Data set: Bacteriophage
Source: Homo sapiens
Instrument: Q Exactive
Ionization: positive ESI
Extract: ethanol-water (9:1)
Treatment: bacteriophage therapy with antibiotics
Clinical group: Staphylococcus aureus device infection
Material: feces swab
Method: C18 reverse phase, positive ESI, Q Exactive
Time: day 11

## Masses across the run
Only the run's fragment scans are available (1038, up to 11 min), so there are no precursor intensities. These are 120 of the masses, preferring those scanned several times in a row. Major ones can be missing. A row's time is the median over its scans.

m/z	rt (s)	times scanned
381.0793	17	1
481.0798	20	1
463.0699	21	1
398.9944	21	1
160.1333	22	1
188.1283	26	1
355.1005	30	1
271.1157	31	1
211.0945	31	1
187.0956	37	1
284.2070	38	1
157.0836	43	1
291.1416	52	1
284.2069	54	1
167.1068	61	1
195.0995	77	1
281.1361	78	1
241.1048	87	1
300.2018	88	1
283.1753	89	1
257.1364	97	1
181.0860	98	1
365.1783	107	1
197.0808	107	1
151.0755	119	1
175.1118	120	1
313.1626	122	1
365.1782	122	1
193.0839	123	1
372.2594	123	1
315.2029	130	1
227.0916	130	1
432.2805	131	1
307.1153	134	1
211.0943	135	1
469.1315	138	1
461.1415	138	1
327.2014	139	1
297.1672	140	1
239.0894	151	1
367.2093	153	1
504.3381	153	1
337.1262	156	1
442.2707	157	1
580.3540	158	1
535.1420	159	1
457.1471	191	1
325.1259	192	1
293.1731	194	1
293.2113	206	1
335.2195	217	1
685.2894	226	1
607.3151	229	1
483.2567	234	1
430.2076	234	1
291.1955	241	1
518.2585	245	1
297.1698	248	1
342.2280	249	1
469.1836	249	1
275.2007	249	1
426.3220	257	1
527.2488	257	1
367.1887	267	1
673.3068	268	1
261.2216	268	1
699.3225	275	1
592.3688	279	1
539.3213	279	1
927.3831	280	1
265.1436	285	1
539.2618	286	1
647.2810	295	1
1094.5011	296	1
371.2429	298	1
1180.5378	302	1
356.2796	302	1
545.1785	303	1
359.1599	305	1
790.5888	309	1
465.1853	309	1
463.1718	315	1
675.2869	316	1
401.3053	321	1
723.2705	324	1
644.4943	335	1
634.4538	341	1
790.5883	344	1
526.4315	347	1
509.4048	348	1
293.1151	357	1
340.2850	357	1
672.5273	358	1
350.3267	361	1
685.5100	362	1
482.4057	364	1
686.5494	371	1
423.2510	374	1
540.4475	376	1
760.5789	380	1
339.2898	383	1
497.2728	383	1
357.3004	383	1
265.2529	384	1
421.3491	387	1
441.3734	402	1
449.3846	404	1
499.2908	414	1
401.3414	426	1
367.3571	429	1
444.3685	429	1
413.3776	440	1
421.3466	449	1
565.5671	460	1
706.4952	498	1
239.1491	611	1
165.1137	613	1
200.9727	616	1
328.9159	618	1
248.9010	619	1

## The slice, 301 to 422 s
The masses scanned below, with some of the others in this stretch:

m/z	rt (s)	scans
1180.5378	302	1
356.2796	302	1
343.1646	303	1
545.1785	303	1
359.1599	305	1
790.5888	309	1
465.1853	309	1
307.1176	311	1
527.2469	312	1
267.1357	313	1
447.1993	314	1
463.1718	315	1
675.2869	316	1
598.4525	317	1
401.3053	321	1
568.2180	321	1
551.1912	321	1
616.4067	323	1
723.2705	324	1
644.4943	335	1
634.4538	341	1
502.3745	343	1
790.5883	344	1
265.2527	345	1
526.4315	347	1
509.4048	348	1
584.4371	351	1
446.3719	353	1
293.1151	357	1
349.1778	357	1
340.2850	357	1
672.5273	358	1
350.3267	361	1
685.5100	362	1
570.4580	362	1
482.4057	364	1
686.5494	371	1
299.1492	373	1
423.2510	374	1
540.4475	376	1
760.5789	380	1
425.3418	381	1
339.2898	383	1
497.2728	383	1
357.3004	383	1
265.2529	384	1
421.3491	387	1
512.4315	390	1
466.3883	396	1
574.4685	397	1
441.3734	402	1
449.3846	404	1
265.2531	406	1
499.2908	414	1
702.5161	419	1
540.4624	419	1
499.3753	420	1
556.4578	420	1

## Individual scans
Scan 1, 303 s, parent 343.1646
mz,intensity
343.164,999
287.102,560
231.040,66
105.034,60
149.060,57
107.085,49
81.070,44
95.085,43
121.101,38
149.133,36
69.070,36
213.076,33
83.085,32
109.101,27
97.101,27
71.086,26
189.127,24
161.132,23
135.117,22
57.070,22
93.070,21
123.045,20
Losses from the precursor: C4H8 to 287.102. Fragments with one fitting formula: 149.133 C11H17+, 121.101 C9H13+, 107.085 C8H11+, 95.085 C7H11+, 83.085 C6H11+, 81.070 C6H9+, 69.070 C5H9+. Formula candidates: C19H23N2O4+, score 0.20; C15H29NaO5P+, score 0.10.

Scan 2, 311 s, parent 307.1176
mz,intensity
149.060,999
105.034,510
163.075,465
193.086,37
Tentative composition C16H19O6+. Confidence 0.89.
Assigned peaks: 105.034 = C7H5O+; 149.060 = C9H9O2+; 163.075 = C10H11O2+

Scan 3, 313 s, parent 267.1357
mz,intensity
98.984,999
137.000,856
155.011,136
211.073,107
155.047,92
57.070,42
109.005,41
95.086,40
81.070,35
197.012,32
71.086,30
Ion C11H24O5P+, likely [M+H]+ of C11H23O5P; structure open. Confidence 0.97.
Assigned peaks: 57.070 = C4H9+; 95.086 = C7H11+; 98.984 = H4O4P+; 109.005 = C2H6O3P+; 137.000 = C3H6O4P+; 155.011 = C3H8O5P+; 155.047 = C4H12O4P+; 211.073 = C7H16O5P+ (C4H8 lost)

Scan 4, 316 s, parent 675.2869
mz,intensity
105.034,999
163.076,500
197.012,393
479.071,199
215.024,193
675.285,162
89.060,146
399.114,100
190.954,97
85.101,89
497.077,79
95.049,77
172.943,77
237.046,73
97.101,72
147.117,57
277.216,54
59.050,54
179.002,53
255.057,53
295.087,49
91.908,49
Fragments with one fitting formula: 147.117 C11H15+, 97.101 C7H13+, 95.049 C6H7O+, 89.060 C4H9O2+, 85.101 C6H13+, 59.050 C3H7O+.

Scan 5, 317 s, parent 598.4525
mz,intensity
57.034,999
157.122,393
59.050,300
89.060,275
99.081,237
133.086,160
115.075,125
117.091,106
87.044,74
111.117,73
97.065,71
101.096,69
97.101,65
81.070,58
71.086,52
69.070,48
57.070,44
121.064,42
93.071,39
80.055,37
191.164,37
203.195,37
Ion C30H64NO10+, likely [M+NH4]+ of C30H60O10; structure open. Confidence 0.92. Likely class: Organooxygen compounds.
Assigned peaks: 57.034 = C3H5O+; 57.070 = C4H9+; 59.050 = C3H7O+; 69.070 = C5H9+; 71.086 = C5H11+; 81.070 = C6H9+; 87.044 = C4H7O2+; 89.060 = C4H9O2+; 97.065 = C6H9O+; 97.101 = C7H13+; 99.081 = C6H11O+; 101.096 = C6H13O+; 111.117 = C8H15+; 115.075 = C6H11O2+; 117.091 = C6H13O2+; 121.064 = C8H9O+; 133.086 = C6H13O3+; 157.122 = C9H17O2+
Chance of each structure for C30H60O10 [M+NH4]+: C=CCOCC(C)OCC(C)OCC(C)OCC(C)OCC(C)OCC(C)OCC(C)OCC(C)OCC(C)O (in silico), p=18%; C=CCOC(C)COC(C)COC(C)COC(C)COC(C)COC(C)COC(C)COC(C)COC(C)CO (in silico), p=5%; none of these, p=77%

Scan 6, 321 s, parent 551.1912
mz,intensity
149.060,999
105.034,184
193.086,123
Ion formula C30H31O10+; adduct and structure open. Confidence 0.99. Likely class: Benzene and substituted derivatives.
Assigned peaks: 105.034 = C7H5O+; 149.060 = C9H9O2+; 193.086 = C11H13O3+

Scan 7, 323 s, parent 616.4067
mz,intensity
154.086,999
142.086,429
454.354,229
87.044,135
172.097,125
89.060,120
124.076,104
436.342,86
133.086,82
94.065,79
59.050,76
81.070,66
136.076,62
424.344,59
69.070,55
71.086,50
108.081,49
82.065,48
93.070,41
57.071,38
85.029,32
Losses from the precursor: C6H10O5 to 454.354. Formula candidates: C32H58NO10+, score 0.52. Assuming C32H58NO10+: assigned product ions: 454.354 C26H48NO5+, 436.342 C26H46NO4+, 424.344 C25H46NO4+, 172.097 C8H14NO3+, 154.086 C8H12NO2+, 133.086 C6H13O3+, 93.070 C7H9+, 89.060 C4H9O2+, 87.044 C4H7O2+, 81.070 C6H9+, 71.086 C5H11+, 69.070 C5H9+, 59.050 C3H7O+.

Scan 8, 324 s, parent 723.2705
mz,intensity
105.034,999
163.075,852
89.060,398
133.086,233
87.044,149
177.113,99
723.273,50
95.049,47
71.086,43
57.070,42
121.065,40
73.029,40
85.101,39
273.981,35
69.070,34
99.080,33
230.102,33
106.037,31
Formula C31H46O19 ([M+H]+), rings plus double bonds: 9. No structure assigned.
Assigned peaks: 57.070 = C4H9+; 71.086 = C5H11+; 73.029 = C3H5O2+; 87.044 = C4H7O2+; 89.060 = C4H9O2+; 95.049 = C6H7O+; 105.034 = C7H5O+; 121.065 = C8H9O+; 133.086 = C6H13O3+; 163.075 = C10H11O2+; 177.113 = C8H17O4+; 723.273 = precursor

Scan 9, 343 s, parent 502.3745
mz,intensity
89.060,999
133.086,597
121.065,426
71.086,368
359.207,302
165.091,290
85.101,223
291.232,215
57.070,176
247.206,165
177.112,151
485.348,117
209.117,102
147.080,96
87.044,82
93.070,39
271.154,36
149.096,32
Ion formula C27H52NO7+; adduct and structure open. Confidence 1.00. Likely class: Benzene and substituted derivatives.
Assigned peaks: 57.070 = C4H9+; 71.086 = C5H11+; 85.101 = C6H13+; 87.044 = C4H7O2+; 121.065 = C8H9O+; 147.080 = C10H11O+; 165.091 = C10H13O2+; 209.117 = C12H17O3+; 247.206 = C17H27O+; 359.207 = C18H31O7+; 485.348 = C27H49O7+ (NH3 lost)

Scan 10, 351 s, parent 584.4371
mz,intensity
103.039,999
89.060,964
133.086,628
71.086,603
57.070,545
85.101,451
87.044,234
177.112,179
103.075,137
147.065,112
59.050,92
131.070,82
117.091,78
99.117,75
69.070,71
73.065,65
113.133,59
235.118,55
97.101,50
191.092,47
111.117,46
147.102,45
Level 3: related to the [M+NH4]+ ion of Polidocanol, CCCCCCCCCCCCOCCOCCOCCOCCOCCOCCOCCOCCOCCO, with -CH4 (-16.0313 Da). 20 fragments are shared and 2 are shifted. Ion C29H62NO10+, neutral C29H58O10. Treat the relationship as a lead only.
Assigned peaks: 57.070 = C4H9+; 69.070 = C5H9+; 71.086 = C5H11+; 73.065 = C4H9O+; 85.101 = C6H13+; 87.044 = C4H7O2+; 89.060 = C4H9O2+; 97.101 = C7H13+; 99.117 = C7H15+; 111.117 = C8H15+; 113.133 = C8H17+; 117.091 = C6H13O2+; 131.070 = C6H11O3+; 133.086 = C6H13O3+; 177.112 = C8H17O4+

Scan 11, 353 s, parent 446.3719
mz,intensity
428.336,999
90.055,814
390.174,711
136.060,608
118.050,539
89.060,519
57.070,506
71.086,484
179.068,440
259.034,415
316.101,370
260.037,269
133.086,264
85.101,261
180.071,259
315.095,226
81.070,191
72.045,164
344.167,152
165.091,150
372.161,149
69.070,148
Fragments with one fitting formula: 133.086 C6H13O3+, 118.050 C4H8NO3+, 90.055 C3H8NO2+, 89.060 C4H9O2+, 85.101 C6H13+, 81.070 C6H9+, 72.045 C3H6NO+, 71.086 C5H11+, 69.070 C5H9+. Commonly read as 133.086 (polyethylene glycol unit), 89.060 (polyethylene glycol unit), though other structures fit.

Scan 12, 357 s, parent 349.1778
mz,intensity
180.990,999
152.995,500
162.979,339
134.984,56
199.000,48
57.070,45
Ion formula C16H30O6P+; adduct and structure open. This ion alone may not settle the call. Confidence 0.90.
Assigned peaks: 57.070 = C4H9+; 134.984 = C3H4O4P+; 152.995 = C3H6O5P+; 162.979 = C4H4O5P+; 180.990 = C4H6O6P+

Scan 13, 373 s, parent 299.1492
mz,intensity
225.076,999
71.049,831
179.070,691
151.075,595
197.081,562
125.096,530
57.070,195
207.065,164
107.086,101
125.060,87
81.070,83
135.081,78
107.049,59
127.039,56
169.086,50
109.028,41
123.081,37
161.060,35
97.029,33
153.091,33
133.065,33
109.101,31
Ion C15H23O6+, likely [M+H]+ of C15H22O6; structure open. Confidence 0.81.
Assigned peaks: 57.070 = C4H9+; 71.049 = C4H7O+; 81.070 = C6H9+; 107.049 = C7H7O+; 107.086 = C8H11+; 109.028 = C6H5O2+; 125.060 = C7H9O2+; 125.096 = C8H13O+; 127.039 = C6H7O3+; 135.081 = C9H11O+; 151.075 = C9H11O2+; 169.086 = C9H13O3+; 179.070 = C10H11O3+; 197.081 = C10H13O4+; 225.076 = C11H13O5+ (C4H10O lost)

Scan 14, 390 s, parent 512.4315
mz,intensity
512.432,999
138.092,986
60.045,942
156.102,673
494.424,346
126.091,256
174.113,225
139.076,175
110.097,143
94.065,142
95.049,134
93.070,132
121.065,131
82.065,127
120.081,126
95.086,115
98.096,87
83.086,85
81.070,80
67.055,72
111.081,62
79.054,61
Best formula C30H57NO5 as [M+H]+; not identified further.
Assigned peaks: 60.045 = C2H6NO+; 67.055 = C5H7+; 79.054 = C6H7+; 81.070 = C6H9+; 82.065 = C5H8N+; 83.086 = C6H11+; 93.070 = C7H9+; 94.065 = C6H8N+; 95.049 = C6H7O+; 95.086 = C7H11+; 98.096 = C6H12N+; 110.097 = C7H12N+; 111.081 = C7H11O+; 120.081 = C8H10N+; 121.065 = C8H9O+; 126.091 = C7H12NO+; 138.092 = C8H12NO+; 139.076 = C8H11O2+; 156.102 = C8H14NO2+; 174.113 = C8H16NO3+; 512.432 = precursor

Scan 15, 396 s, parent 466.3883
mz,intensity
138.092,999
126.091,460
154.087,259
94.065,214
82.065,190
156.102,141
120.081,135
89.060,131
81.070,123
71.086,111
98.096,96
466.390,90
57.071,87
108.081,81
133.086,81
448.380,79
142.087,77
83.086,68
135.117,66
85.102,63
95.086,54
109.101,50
Level 4: C28H52NO4+.
Assigned peaks: 57.071 = C4H9+; 71.086 = C5H11+; 81.070 = C6H9+; 82.065 = C5H8N+; 83.086 = C6H11+; 85.102 = C6H13+; 94.065 = C6H8N+; 95.086 = C7H11+; 98.096 = C6H12N+; 108.081 = C7H10N+; 109.101 = C8H13+; 120.081 = C8H10N+; 126.091 = C7H12NO+; 135.117 = C10H15+; 138.092 = C8H12NO+; 142.087 = C7H12NO2+; 154.087 = C8H12NO2+; 156.102 = C8H14NO2+; 448.380 = C28H50NO3+ (H2O lost); 466.390 = precursor

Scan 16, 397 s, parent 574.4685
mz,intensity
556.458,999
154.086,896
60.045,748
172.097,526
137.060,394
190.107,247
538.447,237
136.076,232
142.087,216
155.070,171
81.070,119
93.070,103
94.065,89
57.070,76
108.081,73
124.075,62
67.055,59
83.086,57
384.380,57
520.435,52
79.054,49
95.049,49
Formula C32H63NO7 ([M+H]+), rings plus double bonds: 2. No structure assigned.
Assigned peaks: 57.070 = C4H9+; 60.045 = C2H6NO+; 67.055 = C5H7+; 79.054 = C6H7+; 81.070 = C6H9+; 83.086 = C6H11+; 93.070 = C7H9+; 94.065 = C6H8N+; 95.049 = C6H7O+; 108.081 = C7H10N+; 124.075 = C7H10NO+; 136.076 = C8H10NO+; 137.060 = C8H9O2+; 142.087 = C7H12NO2+; 154.086 = C8H12NO2+; 155.070 = C8H11O3+; 172.097 = C8H14NO3+; 190.107 = C8H16NO4+; 520.435 = C32H58NO4+ (3 H2O lost); 538.447 = C32H60NO5+ (2 H2O lost); 556.458 = C32H62NO6+ (H2O lost)

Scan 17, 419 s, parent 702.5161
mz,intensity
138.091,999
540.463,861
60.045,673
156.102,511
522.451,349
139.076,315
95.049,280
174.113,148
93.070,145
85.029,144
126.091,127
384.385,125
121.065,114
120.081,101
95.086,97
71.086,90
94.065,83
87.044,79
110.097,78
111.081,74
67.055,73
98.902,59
Losses from the precursor: C6H10O5 to 540.463. Formula candidates: C38H72NO10+, score 0.76. Assuming C38H72NO10+: peaks explained: 540.463 C32H62NO5+, 522.451 C32H60NO4+, 384.385 C24H50NO2+, 174.113 C8H16NO3+, 156.102 C8H14NO2+, 139.076 C8H11O2+, 138.091 C8H12NO+, 126.091 C7H12NO+, 121.065 C8H9O+, 120.081 C8H10N+, 111.081 C7H11O+, 110.097 C7H12N+, 95.086 C7H11+, 95.049 C6H7O+, 94.065 C6H8N+, 93.070 C7H9+, 87.044 C4H7O2+, 85.029 C4H5O2+, 71.086 C5H11+, 67.055 C5H7+, 60.045 C2H6NO+.

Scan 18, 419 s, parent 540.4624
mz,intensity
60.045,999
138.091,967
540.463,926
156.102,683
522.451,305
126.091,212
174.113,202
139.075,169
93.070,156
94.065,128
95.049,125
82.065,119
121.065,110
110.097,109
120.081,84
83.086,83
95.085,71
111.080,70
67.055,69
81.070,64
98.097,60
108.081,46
Level 4: C32H62NO5+.
Assigned peaks: 60.045 = C2H6NO+; 67.055 = C5H7+; 81.070 = C6H9+; 82.065 = C5H8N+; 83.086 = C6H11+; 93.070 = C7H9+; 94.065 = C6H8N+; 95.049 = C6H7O+; 95.085 = C7H11+; 98.097 = C6H12N+; 108.081 = C7H10N+; 110.097 = C7H12N+; 111.080 = C7H11O+; 120.081 = C8H10N+; 121.065 = C8H9O+; 126.091 = C7H12NO+; 138.091 = C8H12NO+; 139.075 = C8H11O2+; 156.102 = C8H14NO2+; 174.113 = C8H16NO3+; 522.451 = C32H60NO4+ (H2O lost); 540.463 = precursor

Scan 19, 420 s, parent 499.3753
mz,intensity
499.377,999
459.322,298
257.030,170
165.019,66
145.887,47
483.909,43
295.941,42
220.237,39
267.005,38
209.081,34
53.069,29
Tentative composition C30H52NaO4+. This ion alone may not settle the call.

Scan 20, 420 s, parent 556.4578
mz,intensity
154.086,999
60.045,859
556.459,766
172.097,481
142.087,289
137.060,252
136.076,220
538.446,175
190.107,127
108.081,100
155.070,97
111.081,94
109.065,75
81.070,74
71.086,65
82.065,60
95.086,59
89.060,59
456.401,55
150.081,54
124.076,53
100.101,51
C32H62NO6+ fits the precursor's mass; [M+H]+ of C32H61NO6. Structure not assigned.
Assigned peaks: 60.045 = C2H6NO+; 71.086 = C5H11+; 81.070 = C6H9+; 82.065 = C5H8N+; 95.086 = C7H11+; 108.081 = C7H10N+; 109.065 = C7H9O+; 111.081 = C7H11O+; 124.076 = C7H10NO+; 136.076 = C8H10NO+; 137.060 = C8H9O2+; 142.087 = C7H12NO2+; 154.086 = C8H12NO2+; 155.070 = C8H11O3+; 172.097 = C8H14NO3+; 190.107 = C8H16NO4+; 538.446 = C32H60NO5+ (H2O lost); 556.459 = precursor

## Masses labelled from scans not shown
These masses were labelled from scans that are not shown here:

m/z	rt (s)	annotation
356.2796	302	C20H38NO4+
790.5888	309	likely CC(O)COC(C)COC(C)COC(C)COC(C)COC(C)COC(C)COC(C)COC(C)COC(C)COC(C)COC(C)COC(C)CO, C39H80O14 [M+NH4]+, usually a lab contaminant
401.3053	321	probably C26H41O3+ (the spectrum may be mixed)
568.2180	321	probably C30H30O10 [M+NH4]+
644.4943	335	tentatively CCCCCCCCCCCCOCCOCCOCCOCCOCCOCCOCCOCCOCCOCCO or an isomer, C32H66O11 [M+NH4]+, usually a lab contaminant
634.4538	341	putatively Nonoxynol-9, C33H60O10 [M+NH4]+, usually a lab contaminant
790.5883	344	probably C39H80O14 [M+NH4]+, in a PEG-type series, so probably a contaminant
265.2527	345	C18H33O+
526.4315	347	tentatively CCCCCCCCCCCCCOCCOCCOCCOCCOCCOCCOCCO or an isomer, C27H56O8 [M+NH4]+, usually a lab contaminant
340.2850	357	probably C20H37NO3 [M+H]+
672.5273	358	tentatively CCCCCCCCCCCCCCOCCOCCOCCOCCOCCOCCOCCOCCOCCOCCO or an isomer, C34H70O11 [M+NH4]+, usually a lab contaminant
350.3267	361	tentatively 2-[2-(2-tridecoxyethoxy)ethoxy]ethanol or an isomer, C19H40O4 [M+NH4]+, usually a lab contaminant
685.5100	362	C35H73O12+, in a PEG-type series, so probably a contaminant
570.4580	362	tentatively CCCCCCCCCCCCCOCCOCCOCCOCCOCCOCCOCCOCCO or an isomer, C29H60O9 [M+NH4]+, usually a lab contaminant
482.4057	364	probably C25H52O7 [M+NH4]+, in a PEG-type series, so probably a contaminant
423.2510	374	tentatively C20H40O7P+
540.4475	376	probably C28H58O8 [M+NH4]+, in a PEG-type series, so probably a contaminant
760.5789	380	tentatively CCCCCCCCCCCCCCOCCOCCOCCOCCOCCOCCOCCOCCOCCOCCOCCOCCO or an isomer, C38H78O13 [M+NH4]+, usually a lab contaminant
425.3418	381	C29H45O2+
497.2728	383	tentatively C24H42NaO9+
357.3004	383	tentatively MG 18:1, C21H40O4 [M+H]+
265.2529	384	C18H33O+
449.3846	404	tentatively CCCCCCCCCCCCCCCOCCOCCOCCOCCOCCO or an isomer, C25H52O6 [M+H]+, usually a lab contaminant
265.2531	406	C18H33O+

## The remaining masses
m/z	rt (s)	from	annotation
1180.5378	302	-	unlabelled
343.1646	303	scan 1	unlabelled
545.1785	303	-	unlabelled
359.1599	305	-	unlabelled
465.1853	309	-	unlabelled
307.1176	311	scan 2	tentatively C16H19O6+
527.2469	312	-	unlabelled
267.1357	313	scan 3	probably C11H23O5P [M+H]+
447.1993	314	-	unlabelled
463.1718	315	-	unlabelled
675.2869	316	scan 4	unlabelled
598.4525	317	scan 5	probably C30H60O10 [M+NH4]+
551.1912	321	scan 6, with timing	probably [M+H]+ of the molecule that gives 568.2180 (C30H30O10)
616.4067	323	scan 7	unlabelled
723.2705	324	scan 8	probably C31H46O19 [M+H]+
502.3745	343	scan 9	C27H52NO7+
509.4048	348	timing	probably [M+H]+ of the molecule that gives 526.4315 (tentatively CCCCCCCCCCCCCOCCOCCOCCOCCOCCOCCOCCO or an isomer), usually a lab contaminant
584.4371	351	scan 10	probably C29H58O10 [M+NH4]+
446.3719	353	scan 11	unlabelled
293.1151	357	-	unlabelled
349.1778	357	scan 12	probably C16H30O6P+
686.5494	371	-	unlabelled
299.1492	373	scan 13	probably C15H22O6 [M+H]+
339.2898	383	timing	probably [M+H-H2O]+ of the molecule that gives 357.3004 (tentatively MG 18:1)
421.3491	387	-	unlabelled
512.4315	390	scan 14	probably C30H57NO5 [M+H]+
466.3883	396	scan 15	C28H52NO4+
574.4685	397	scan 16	probably C32H63NO7 [M+H]+
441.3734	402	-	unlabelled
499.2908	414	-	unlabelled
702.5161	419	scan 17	unlabelled
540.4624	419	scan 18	C32H62NO5+
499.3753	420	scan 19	tentatively C30H52NaO4+
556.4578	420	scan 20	probably C32H61NO6 [M+H]+

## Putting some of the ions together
- At 321 s, 2 masses probably come from one molecule, C30H30O10: 568.2180 [M+NH4]+ and 551.1912 [M+H]+.
- At 347 s, 2 masses probably come from one molecule, tentatively CCCCCCCCCCCCCOCCOCCOCCOCCOCCOCCOCCO or an isomer (C27H56O8), usually a lab contaminant: 526.4315 [M+NH4]+ and 509.4048 [M+H]+.
- At 383 s, 2 masses probably come from one molecule, tentatively MG 18:1 (C21H40O4): 357.3004 [M+H]+ and 339.2898 [M+H-H2O]+.